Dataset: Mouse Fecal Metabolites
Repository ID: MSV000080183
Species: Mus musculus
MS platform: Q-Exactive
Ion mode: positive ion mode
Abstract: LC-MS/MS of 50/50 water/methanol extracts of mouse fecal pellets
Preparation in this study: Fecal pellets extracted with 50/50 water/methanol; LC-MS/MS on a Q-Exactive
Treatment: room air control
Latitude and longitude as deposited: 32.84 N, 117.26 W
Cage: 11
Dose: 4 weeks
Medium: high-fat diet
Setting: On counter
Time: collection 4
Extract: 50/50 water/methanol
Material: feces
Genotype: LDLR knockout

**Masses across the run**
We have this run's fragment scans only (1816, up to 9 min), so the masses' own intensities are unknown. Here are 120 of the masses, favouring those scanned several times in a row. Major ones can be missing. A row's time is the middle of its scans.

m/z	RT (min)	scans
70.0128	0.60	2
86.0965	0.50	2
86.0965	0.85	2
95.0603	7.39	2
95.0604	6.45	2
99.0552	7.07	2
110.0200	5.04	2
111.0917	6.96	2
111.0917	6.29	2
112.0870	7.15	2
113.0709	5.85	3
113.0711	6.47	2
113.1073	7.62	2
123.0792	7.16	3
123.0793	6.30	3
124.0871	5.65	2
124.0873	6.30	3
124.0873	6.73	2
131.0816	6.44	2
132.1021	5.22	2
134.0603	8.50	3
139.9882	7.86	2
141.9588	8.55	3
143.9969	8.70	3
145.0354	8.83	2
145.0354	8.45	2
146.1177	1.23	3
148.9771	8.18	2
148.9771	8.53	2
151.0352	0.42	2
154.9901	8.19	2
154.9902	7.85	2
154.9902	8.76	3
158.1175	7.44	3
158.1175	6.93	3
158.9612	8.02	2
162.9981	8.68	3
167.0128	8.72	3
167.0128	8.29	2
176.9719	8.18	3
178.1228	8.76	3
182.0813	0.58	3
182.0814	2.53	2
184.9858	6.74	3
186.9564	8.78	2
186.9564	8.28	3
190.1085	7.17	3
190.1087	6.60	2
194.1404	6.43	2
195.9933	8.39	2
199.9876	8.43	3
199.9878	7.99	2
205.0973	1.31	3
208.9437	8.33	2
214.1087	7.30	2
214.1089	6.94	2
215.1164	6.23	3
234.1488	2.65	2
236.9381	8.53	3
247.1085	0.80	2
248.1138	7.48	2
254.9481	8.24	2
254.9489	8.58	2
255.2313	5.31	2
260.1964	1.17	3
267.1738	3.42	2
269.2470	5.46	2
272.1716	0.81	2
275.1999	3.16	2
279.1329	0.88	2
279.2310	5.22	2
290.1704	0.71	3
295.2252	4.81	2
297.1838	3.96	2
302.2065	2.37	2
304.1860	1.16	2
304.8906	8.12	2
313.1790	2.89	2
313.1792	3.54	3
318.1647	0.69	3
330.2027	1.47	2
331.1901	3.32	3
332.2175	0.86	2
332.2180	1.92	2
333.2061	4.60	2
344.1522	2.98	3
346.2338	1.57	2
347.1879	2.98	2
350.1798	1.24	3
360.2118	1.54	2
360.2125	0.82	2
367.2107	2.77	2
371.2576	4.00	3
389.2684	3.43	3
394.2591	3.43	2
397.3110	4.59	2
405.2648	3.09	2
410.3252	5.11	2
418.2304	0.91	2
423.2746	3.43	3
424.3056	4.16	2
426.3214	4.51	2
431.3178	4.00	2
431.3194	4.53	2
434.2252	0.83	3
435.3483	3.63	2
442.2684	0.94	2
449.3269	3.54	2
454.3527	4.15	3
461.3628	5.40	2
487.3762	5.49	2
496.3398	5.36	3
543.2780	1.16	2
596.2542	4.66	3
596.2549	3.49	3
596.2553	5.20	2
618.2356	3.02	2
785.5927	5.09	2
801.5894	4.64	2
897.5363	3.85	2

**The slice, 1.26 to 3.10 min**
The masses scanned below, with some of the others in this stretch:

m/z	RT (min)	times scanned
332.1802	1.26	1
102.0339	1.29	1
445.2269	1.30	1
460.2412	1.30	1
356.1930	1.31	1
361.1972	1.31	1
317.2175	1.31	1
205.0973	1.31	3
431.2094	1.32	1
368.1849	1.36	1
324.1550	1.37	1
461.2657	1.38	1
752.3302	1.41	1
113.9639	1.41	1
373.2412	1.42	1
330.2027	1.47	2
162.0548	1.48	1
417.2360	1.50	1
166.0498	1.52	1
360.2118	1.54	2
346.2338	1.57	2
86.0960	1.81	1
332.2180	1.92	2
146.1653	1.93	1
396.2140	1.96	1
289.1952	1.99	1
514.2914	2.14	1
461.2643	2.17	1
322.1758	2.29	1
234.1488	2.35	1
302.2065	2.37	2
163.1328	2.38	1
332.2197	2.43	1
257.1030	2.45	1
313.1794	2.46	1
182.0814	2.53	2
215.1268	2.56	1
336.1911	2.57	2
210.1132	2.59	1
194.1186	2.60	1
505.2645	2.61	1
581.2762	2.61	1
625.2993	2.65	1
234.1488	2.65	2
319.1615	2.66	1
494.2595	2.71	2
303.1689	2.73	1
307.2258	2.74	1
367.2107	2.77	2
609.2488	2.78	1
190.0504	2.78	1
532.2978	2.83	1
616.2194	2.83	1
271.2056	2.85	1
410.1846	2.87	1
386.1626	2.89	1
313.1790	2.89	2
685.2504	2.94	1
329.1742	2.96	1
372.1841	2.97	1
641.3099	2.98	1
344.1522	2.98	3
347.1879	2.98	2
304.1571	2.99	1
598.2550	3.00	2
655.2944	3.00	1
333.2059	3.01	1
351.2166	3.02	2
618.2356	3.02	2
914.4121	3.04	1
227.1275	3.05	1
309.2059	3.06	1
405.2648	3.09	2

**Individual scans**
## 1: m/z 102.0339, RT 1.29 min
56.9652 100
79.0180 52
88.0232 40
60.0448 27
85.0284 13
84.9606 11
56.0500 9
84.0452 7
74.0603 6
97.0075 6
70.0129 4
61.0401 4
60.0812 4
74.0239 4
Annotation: Formula: undetermined. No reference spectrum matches.

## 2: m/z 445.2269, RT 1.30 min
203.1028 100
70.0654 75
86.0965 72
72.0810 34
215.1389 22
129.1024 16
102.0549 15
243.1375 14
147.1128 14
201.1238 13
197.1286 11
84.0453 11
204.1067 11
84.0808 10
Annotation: C19H33N4O8+; most likely C19H32N4O8 as [M+H]+. No structure assigned.
Assigned peaks: 70.0654 = C4H8N+ | 72.0810 = C4H10N+ | 84.0453 = C4H6NO+ | 84.0808 = C5H10N+ | 86.0965 = C5H12N+ | 102.0549 = C4H8NO2+ | 129.1024 = C6H13N2O+ | 147.1128 = C6H15N2O2+ | 197.1286 = C10H17N2O2+ | 201.1238 = C9H17N2O3+ | 203.1028 = C8H15N2O4+ | 215.1389 = C10H19N2O3+ | 243.1375 = C16H19O2+

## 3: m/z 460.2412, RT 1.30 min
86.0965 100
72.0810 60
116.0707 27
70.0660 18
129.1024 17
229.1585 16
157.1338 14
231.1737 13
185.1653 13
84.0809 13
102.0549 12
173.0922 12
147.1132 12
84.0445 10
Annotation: C19H34N5O8+; most likely C19H33N5O8 as [M+H]+. No structure assigned.
Assigned peaks: 70.0660 = C4H8N+ | 72.0810 = C4H10N+ | 84.0445 = C4H6NO+ | 84.0809 = C5H10N+ | 86.0965 = C5H12N+ | 102.0549 = C4H8NO2+ | 116.0707 = C5H10NO2+ | 129.1024 = C6H13N2O+ | 147.1132 = C6H15N2O2+ | 157.1338 = C8H17N2O+ | 173.0922 = C7H13N2O3+ | 185.1653 = C10H21N2O+ | 229.1585 = C16H21O+ | 231.1737 = C16H23O+

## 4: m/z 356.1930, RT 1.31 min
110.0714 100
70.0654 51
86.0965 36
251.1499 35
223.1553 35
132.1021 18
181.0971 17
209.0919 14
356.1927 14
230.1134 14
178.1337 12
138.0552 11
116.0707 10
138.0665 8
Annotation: [M+H]+ of C15H25N5O5; a weak lead is CCC(C)C(NC(=O)C(N)Cc1cnc[nH]1)C(=O)NC(CO)C(=O)O or something close to it.
Assigned peaks: 70.0654 = C4H8N+ | 86.0965 = C5H12N+ | 110.0714 = C5H8N3+ | 116.0707 = C5H10NO2+ | 132.1021 = C6H14NO2+ | 138.0552 = C7H8NO2+ | 138.0665 = C6H8N3O+ | 178.1337 = C10H16N3+ (loss of C5H10N2O5) | 181.0971 = C9H13N2O2+ (loss of C6H13N3O3) | 209.0919 = C10H13N2O3+ (loss of C5H13N3O2) | 230.1134 = C9H16N3O4+ (loss of C6H10N2O) | 251.1499 = C12H19N4O2+ (loss of C3H7NO3) | 356.1927 = C15H26N5O5+ (precursor)

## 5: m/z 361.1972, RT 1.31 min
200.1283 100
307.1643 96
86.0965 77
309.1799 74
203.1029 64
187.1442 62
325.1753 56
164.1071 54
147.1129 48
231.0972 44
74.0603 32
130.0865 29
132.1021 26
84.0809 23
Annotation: C16H29N2O7+; most likely C16H28N2O7 as [M+H]+. No structure assigned.
Assigned peaks: 74.0603 = C3H8NO+ | 84.0809 = C5H10N+ | 86.0965 = C5H12N+ | 130.0865 = C6H12NO2+ | 132.1021 = C6H14NO2+ | 147.1129 = C6H15N2O2+ | 164.1071 = C10H14NO+ (loss of C6H15NO6) | 187.1442 = C9H19N2O2+ (loss of C7H10O5) | 200.1283 = C10H18NO3+ (loss of C6H11NO4) | 203.1029 = C8H15N2O4+ (loss of C8H14O3) | 231.0972 = C9H15N2O5+ (loss of C7H14O2) | 307.1643 = C16H23N2O4+ (loss of 3 H2O) | 325.1753 = C16H25N2O5+ (loss of 2 H2O)

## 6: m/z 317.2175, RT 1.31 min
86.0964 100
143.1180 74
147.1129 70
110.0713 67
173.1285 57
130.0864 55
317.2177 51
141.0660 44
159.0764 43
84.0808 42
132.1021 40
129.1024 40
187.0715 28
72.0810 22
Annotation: C14H29N4O4+; most likely C14H28N4O4 as [M+H]+. No structure assigned.
Assigned peaks: 72.0810 = C4H10N+ | 84.0808 = C5H10N+ | 86.0964 = C5H12N+ | 110.0713 = C5H8N3+ | 129.1024 = C6H13N2O+ (loss of C8H16N2O3) | 130.0864 = C6H12NO2+ (loss of C8H17N3O2) | 132.1021 = C6H14NO2+ (loss of C8H15N3O2) | 141.0660 = C6H9N2O2+ (loss of C8H20N2O2) | 143.1180 = C7H15N2O+ (loss of C7H14N2O3) | 147.1129 = C6H15N2O2+ (loss of C8H14N2O2) | 159.0764 = C6H11N2O3+ (loss of C8H18N2O) | 173.1285 = C8H17N2O2+ (loss of C6H12N2O2) | 187.0715 = C7H11N2O4+ (loss of C7H18N2) | 317.2177 = C14H29N4O4+ (precursor)
Ranked candidates for C14H28N4O4 [M+H]+: isoleucylglycyllysine, CCC(C)C(N)C(=O)NCC(=O)NC(CCCCN)C(=O)O 0.06 | leucylglycyllysine, CC(C)CC(N)C(=O)NCC(=O)NC(CCCCN)C(=O)O 0.04 | something else 0.90

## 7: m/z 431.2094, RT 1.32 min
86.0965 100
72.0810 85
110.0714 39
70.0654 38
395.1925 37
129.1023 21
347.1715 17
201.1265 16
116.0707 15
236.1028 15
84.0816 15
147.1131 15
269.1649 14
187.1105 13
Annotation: C18H31N4O8+; most likely C18H30N4O8 as [M+H]+. No structure assigned. This scan alone may not settle the call.
Assigned peaks: 70.0654 = C4H8N+ | 72.0810 = C4H10N+ | 84.0816 = C5H10N+ | 86.0965 = C5H12N+ | 110.0714 = C5H8N3+ | 116.0707 = C5H10NO2+ | 129.1023 = C6H13N2O+ | 147.1131 = C6H15N2O2+ | 201.1265 = C14H17O+ | 236.1028 = C11H14N3O3+ (loss of C7H17NO5) | 269.1649 = C17H21N2O+ | 395.1925 = C18H27N4O6+ (loss of 2 H2O)

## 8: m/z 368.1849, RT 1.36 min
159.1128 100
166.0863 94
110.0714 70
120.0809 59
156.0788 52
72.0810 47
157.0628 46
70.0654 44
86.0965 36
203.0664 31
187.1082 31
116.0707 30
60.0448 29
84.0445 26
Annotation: Small ions: 120.0809 C8H10N+, 116.0707 C5H10NO2+, 86.0965 C5H12N+, 84.0445 C4H6NO+, 72.0810 C4H10N+, 70.0654 C4H8N+, 60.0448 C2H6NO+. Often a marker: 120.0809 (phenylalanine immonium), 86.0965 (leucine or isoleucine immonium), 84.0445 (glutamate or glutamine fragment); isomers are possible. Formula: undetermined. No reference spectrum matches.

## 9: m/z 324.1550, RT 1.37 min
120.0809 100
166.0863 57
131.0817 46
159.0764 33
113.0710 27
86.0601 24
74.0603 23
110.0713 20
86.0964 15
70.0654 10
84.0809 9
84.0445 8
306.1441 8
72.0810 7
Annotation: [M+H]+ of C15H21N3O5; a weak lead is Gly-Thr-Phe, CC(O)C(NC(=O)CN)C(=O)NC(Cc1ccccc1)C(=O)O or something close to it.
Assigned peaks: 70.0654 = C4H8N+ | 72.0810 = C4H10N+ | 74.0603 = C3H8NO+ | 84.0445 = C4H6NO+ | 84.0809 = C5H10N+ | 86.0601 = C4H8NO+ | 86.0964 = C5H12N+ | 110.0713 = C5H8N3+ | 113.0710 = C5H9N2O+ | 120.0809 = C8H10N+ | 131.0817 = C5H11N2O2+ (loss of C10H11NO3) | 159.0764 = C6H11N2O3+ (loss of C9H11NO2) | 166.0863 = C9H12NO2+ (loss of C6H10N2O3) | 306.1441 = C15H20N3O4+ (loss of H2O)

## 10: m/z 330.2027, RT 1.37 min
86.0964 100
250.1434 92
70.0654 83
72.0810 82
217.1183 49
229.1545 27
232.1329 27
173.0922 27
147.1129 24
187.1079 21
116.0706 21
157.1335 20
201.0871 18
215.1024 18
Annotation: C15H28N3O5+; most likely C15H27N3O5 as [M+H]+. No structure assigned. This scan alone may not settle the call.
Assigned peaks: 70.0654 = C4H8N+ | 72.0810 = C4H10N+ | 86.0964 = C5H12N+ | 116.0706 = C5H10NO2+ | 147.1129 = C6H15N2O2+ (loss of C9H13NO3) | 157.1335 = C8H17N2O+ (loss of C7H11NO4) | 173.0922 = C7H13N2O3+ (loss of C8H15NO2) | 187.1079 = C8H15N2O3+ (loss of C7H13NO2) | 201.0871 = C8H13N2O4+ (loss of C7H15NO) | 215.1024 = C9H15N2O4+ (loss of C6H13NO) | 217.1183 = C9H17N2O4+ (loss of C6H11NO) | 229.1545 = C11H21N2O3+ (loss of C4H7NO2) | 232.1329 = C14H18NO2+ | 250.1434 = C14H20NO3+

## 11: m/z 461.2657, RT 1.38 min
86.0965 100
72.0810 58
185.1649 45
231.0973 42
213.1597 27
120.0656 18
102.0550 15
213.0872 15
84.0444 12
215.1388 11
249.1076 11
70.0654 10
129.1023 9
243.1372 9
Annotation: Small ions: 120.0656 C4H10NO3+, 102.0550 C4H8NO2+, 86.0965 C5H12N+, 84.0444 C4H6NO+, 72.0810 C4H10N+, 70.0654 C4H8N+. Often a marker: 86.0965 (leucine or isoleucine immonium); isomers are possible. Formula candidates: C25H37N2O6+, score 0.09. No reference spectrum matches.

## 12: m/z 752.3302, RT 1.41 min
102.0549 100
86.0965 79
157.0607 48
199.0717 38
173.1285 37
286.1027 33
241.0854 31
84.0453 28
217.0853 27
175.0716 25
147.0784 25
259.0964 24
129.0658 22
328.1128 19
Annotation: Tentative composition C29H50N7O16+.
Assigned peaks: 84.0453 = C4H6NO+ | 86.0965 = C5H12N+ | 102.0549 = C4H8NO2+ | 129.0658 = C5H9N2O2+ | 157.0607 = C6H9N2O3+ | 173.1285 = C8H17N2O2+ | 217.0853 = C13H13O3+ | 241.0854 = C15H13O3+

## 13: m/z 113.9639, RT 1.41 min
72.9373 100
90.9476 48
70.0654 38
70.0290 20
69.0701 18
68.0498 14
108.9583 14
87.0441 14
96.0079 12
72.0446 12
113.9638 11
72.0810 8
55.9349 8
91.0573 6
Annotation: Reads as iron adduct ion (FeC2H4NO+).

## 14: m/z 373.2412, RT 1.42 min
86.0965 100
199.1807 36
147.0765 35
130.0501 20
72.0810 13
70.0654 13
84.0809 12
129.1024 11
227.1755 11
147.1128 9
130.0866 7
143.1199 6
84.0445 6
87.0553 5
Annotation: C17H33N4O5+; most likely C17H32N4O5 as [M+H]+. No structure assigned. This scan alone may not settle the call.
Assigned peaks: 70.0654 = C4H8N+ | 72.0810 = C4H10N+ | 84.0445 = C4H6NO+ | 84.0809 = C5H10N+ | 86.0965 = C5H12N+ | 87.0553 = C3H7N2O+ | 129.1024 = C6H13N2O+ | 130.0501 = C5H8NO3+ | 130.0866 = C6H12NO2+ | 147.0765 = C5H11N2O3+ | 147.1128 = C6H15N2O2+ | 199.1807 = C11H23N2O+ (loss of C6H10N2O4) | 227.1755 = C12H23N2O2+ (loss of C5H10N2O3)
Ranked candidates for C17H32N4O5 [M+H]+: Ile-Ile-Gln, CCC(C)C(N)C(=O)NC(C(=O)NC(CCC(N)=O)C(=O)O)C(C)CC 0.10 | Ile-Leu-Gln, CCC(C)C(N)C(=O)NC(CC(C)C)C(=O)NC(CCC(N)=O)C(=O)O 0.03 | Leu-Leu-Gln, CC(C)CC(N)C(=O)NC(CC(C)C)C(=O)NC(CCC(N)=O)C(=O)O 0.03 | something else 0.84

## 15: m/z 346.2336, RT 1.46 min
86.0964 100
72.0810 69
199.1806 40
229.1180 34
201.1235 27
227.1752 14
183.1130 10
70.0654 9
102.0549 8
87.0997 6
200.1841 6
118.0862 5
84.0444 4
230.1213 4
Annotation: [M+H]+ of C16H31N3O5; a weak lead is Leu-Thr-Ile, CCC(C)C(NC(=O)C(NC(=O)C(N)CC(C)C)C(C)O)C(=O)O or something close to it. Likely class: Polypeptides.
Assigned peaks: 70.0654 = C4H8N+ | 72.0810 = C4H10N+ | 84.0444 = C4H6NO+ | 86.0964 = C5H12N+ | 102.0549 = C4H8NO2+ | 118.0862 = C5H12NO2+ | 183.1130 = C9H15N2O2+ (loss of C7H17NO3) | 199.1806 = C11H23N2O+ (loss of C5H9NO4) | 201.1235 = C9H17N2O3+ (loss of C7H15NO2) | 227.1752 = C12H23N2O2+ (loss of C4H9NO3) | 229.1180 = C10H17N2O4+ (loss of C6H15NO)

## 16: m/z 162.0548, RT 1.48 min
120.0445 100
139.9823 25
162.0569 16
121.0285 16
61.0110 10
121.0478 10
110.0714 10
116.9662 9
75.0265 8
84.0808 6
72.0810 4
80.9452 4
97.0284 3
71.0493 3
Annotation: [M+H-H2O]+ of C9H9NO3, probably 4-Acetamidobenzoic acid, CC(=O)Nc1ccc(C(=O)O)cc1.
Assigned peaks: 120.0445 = C7H6NO+ (loss of C2H2O) | 121.0285 = C7H5O2+ (loss of C2H3N) | 162.0569 = C9H8NO2+ (precursor)
Ranked candidates for C9H9NO3 [M+H-H2O]+: 4-Acetamidobenzoic acid, CC(=O)Nc1ccc(C(=O)O)cc1 0.76 | N-Acetylanthranilic acid, CC(=O)Nc1ccccc1C(=O)O 0.04 | something else 0.20

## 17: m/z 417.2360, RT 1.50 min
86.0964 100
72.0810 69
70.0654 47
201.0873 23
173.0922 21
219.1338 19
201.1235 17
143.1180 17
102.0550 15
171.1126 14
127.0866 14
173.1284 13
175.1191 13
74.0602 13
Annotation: C18H33N4O7+; most likely C18H32N4O7 as [M+H]+. No structure assigned. This scan alone may not settle the call.
Assigned peaks: 70.0654 = C4H8N+ | 72.0810 = C4H10N+ | 74.0602 = C3H8NO+ | 86.0964 = C5H12N+ | 102.0550 = C4H8NO2+ | 127.0866 = C6H11N2O+ | 143.1180 = C7H15N2O+ | 171.1126 = C8H15N2O2+ | 173.0922 = C7H13N2O3+ | 173.1284 = C8H17N2O2+ | 175.1191 = C6H15N4O2+ | 201.0873 = C8H13N2O4+ | 201.1235 = C9H17N2O3+ | 219.1338 = C9H19N2O4+ (loss of C9H14N2O3)

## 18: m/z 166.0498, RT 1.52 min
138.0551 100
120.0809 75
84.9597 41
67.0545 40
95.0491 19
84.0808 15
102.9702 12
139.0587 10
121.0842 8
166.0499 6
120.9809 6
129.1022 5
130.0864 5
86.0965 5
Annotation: Tentative composition C8H8NO3+. This ion alone may not settle the call.
Assigned peaks: 67.0545 = C5H7+ (loss of C3HNO3) | 95.0491 = C6H7O+ (loss of C2HNO2) | 166.0499 = C8H8NO3+ (precursor)

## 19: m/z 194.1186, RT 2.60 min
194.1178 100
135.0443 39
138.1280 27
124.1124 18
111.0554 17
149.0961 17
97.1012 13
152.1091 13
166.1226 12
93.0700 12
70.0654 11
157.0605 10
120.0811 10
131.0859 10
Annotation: Tentative composition C11H16NO2+.
Assigned peaks: 70.0654 = C4H8N+ (loss of C7H8O2) | 93.0700 = C7H9+ (loss of C4H7NO2) | 97.1012 = C7H13+ (loss of C4H3NO2) | 120.0811 = C8H10N+ (loss of C3H6O2) | 124.1124 = C8H14N+ (loss of C3H2O2) | 131.0859 = C10H11+ (loss of CH5NO2) | 135.0443 = C8H7O2+ (loss of C3H9N) | 138.1280 = C9H16N+ (loss of C2O2) | 149.0961 = C10H13O+ (loss of CH3NO) | 166.1226 = C10H16NO+ (loss of CO) | 194.1178 = C11H16NO2+ (precursor)

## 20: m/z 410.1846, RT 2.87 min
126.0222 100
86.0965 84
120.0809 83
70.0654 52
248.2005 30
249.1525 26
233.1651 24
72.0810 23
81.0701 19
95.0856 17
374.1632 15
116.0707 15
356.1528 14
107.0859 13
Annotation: Losses from the precursor: 2 H2O to 374.1632, 3 H2O to 356.1528. Small ions: 120.0809 C8H10N+, 116.0707 C5H10NO2+, 107.0859 C8H11+, 95.0856 C7H11+, 86.0965 C5H12N+, 81.0701 C6H9+, 72.0810 C4H10N+, 70.0654 C4H8N+. Often a marker: 120.0809 (phenylalanine immonium), 86.0965 (leucine or isoleucine immonium), 70.0654 (proline immonium); isomers are possible. Formula: undetermined. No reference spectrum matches.

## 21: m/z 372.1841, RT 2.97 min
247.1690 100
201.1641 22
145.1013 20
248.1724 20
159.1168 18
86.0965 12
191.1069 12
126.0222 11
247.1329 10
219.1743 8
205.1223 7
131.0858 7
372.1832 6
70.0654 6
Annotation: Tentative composition C18H30NO5S+.
Assigned peaks: 70.0654 = C4H8N+ | 86.0965 = C5H12N+ | 126.0222 = C2H8NO3S+ | 131.0858 = C10H11+ | 145.1013 = C11H13+ | 159.1168 = C12H15+ | 191.1069 = C12H15O2+ (loss of C6H15NO3S) | 201.1641 = C15H21+ (loss of C3H9NO5S) | 205.1223 = C13H17O2+ (loss of C5H13NO3S) | 219.1743 = C15H23O+ (loss of C3H7NO4S) | 247.1329 = C15H19O3+ | 247.1690 = C16H23O2+ (loss of C2H7NO3S) | 372.1832 = C18H30NO5S+ (precursor)

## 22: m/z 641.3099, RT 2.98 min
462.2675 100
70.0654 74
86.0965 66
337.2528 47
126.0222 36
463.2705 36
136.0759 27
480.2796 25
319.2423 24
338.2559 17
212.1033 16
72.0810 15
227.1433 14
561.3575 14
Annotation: Small ions: 86.0965 C5H12N+, 72.0810 C4H10N+, 70.0654 C4H8N+. Often a marker: 86.0965 (leucine or isoleucine immonium), 70.0654 (proline immonium); isomers are possible. Formula: undetermined. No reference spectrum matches.

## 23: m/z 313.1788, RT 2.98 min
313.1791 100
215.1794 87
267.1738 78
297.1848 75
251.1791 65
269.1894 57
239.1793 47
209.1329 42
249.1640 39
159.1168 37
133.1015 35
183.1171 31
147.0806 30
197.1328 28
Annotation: Losses from the precursor: CO2 to 269.1894, CH2O2 to 267.1738, CH2O2 + H2O to 249.1640, C2H2O3 to 239.1793. Small ions: 159.1168 C12H15+, 133.1015 C10H13+. Formula: undetermined. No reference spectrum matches.

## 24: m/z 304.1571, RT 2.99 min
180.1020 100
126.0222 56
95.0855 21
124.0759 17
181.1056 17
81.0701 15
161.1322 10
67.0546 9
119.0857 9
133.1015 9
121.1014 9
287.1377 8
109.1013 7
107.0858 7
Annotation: Composition C14H26NO4S+; not identified further. Likely class: Fatty Acyls.
Assigned peaks: 67.0546 = C5H7+ | 81.0701 = C6H9+ | 95.0855 = C7H11+ | 107.0858 = C8H11+ (loss of C6H15NO4S) | 109.1013 = C8H13+ (loss of C6H13NO4S) | 119.0857 = C9H11+ | 121.1014 = C9H13+ (loss of C5H13NO4S) | 124.0759 = C7H10NO+ (loss of C7H16O3S) | 126.0222 = C2H8NO3S+ (loss of C12H18O) | 133.1015 = C10H13+ | 161.1322 = C12H17+ | 180.1020 = C10H14NO2+

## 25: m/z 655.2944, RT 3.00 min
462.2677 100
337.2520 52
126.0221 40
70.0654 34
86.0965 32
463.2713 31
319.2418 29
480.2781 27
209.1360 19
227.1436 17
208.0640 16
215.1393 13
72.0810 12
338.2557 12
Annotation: C28H51N2O11S2+; most likely C28H47NO11S2 as [M+NH4]+. No structure assigned.
Assigned peaks: 70.0654 = C4H8N+ | 72.0810 = C4H10N+ | 86.0965 = C5H12N+ | 126.0221 = C2H8NO3S+ | 208.0640 = C7H14NO4S+ | 209.1360 = C13H21S+ | 215.1393 = C10H19N2O3+ | 227.1436 = C16H19O+

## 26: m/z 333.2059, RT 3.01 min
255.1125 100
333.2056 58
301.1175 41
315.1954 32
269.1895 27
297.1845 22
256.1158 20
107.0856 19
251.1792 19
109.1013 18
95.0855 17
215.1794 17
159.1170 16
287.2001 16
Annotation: Losses from the precursor: H2O to 315.1954, 2 H2O to 297.1845, CH2O2 to 287.2001, CH2O2 + H2O to 269.1895. Small ions: 159.1170 C12H15+, 109.1013 C8H13+, 107.0856 C8H11+, 95.0855 C7H11+. Formula: undetermined. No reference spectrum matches.

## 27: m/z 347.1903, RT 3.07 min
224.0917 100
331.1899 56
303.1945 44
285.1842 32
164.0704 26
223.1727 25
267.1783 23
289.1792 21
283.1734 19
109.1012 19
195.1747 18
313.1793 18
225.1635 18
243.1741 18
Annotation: Losses from the precursor: CH2O2 + H2O to 283.1734. Small ions: 109.1012 C8H13+. Formula: undetermined. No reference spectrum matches.

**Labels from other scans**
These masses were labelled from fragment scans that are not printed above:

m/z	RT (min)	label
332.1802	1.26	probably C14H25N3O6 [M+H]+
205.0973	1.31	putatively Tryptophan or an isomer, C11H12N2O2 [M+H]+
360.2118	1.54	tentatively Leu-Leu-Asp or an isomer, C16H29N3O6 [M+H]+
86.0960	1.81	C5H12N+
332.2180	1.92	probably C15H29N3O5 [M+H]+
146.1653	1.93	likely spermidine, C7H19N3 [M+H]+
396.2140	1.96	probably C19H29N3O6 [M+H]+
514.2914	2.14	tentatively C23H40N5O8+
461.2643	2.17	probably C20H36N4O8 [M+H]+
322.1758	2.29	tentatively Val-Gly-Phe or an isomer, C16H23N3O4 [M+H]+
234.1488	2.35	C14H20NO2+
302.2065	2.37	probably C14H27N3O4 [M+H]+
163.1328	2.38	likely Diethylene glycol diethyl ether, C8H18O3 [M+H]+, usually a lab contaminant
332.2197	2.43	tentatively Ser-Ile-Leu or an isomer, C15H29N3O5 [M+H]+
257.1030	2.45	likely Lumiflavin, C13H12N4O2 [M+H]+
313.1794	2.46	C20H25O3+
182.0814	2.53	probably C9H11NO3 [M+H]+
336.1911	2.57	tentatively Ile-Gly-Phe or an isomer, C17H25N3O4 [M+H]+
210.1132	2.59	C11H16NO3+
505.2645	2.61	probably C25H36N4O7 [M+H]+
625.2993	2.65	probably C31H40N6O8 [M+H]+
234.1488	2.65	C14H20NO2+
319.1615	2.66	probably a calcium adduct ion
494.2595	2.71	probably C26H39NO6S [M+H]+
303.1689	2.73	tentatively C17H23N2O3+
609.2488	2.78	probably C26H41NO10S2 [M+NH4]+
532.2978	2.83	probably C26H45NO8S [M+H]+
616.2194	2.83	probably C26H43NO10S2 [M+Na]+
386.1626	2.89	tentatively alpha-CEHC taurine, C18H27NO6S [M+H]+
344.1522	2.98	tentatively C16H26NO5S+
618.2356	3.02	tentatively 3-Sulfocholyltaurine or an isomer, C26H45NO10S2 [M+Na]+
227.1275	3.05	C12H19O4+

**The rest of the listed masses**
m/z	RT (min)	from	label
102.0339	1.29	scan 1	unlabelled
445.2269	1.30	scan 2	probably C19H32N4O8 [M+H]+
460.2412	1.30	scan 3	probably C19H33N5O8 [M+H]+
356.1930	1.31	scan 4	tentatively CCC(C)C(NC(=O)C(N)Cc1cnc[nH]1)C(=O)NC(CO)C(=O)O or an isomer, C15H25N5O5 [M+H]+
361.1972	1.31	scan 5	probably C16H28N2O7 [M+H]+
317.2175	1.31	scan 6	probably C14H28N4O4 [M+H]+
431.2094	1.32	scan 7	probably C18H30N4O8 [M+H]+
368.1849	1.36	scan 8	unlabelled
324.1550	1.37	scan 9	tentatively Gly-Thr-Phe or an isomer, C15H21N3O5 [M+H]+
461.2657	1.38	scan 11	unlabelled
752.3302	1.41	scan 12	tentatively C29H50N7O16+
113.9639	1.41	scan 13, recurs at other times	probably an iron adduct ion (perhaps background, or a peak's tail)
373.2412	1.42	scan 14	probably C17H32N4O5 [M+H]+
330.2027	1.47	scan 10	probably C15H27N3O5 [M+H]+
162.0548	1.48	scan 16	likely 4-Acetamidobenzoic acid, C9H9NO3 [M+H-H2O]+
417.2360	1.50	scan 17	probably C18H32N4O7 [M+H]+
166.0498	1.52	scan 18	tentatively C8H8NO3+
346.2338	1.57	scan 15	tentatively Leu-Thr-Ile or an isomer, C16H31N3O5 [M+H]+
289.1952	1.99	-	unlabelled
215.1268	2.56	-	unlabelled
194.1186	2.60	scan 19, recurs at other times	tentatively C11H16NO2+ (perhaps background, or a peak's tail)
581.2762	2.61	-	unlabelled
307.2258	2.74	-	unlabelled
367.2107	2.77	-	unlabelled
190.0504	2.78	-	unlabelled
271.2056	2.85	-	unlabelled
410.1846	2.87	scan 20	unlabelled
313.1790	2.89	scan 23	unlabelled
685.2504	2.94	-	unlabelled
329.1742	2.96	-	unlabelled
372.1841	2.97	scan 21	tentatively C18H30NO5S+
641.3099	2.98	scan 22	unlabelled
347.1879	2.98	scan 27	unlabelled
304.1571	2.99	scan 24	C14H26NO4S+
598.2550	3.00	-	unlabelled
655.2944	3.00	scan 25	probably C28H47NO11S2 [M+NH4]+
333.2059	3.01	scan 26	unlabelled
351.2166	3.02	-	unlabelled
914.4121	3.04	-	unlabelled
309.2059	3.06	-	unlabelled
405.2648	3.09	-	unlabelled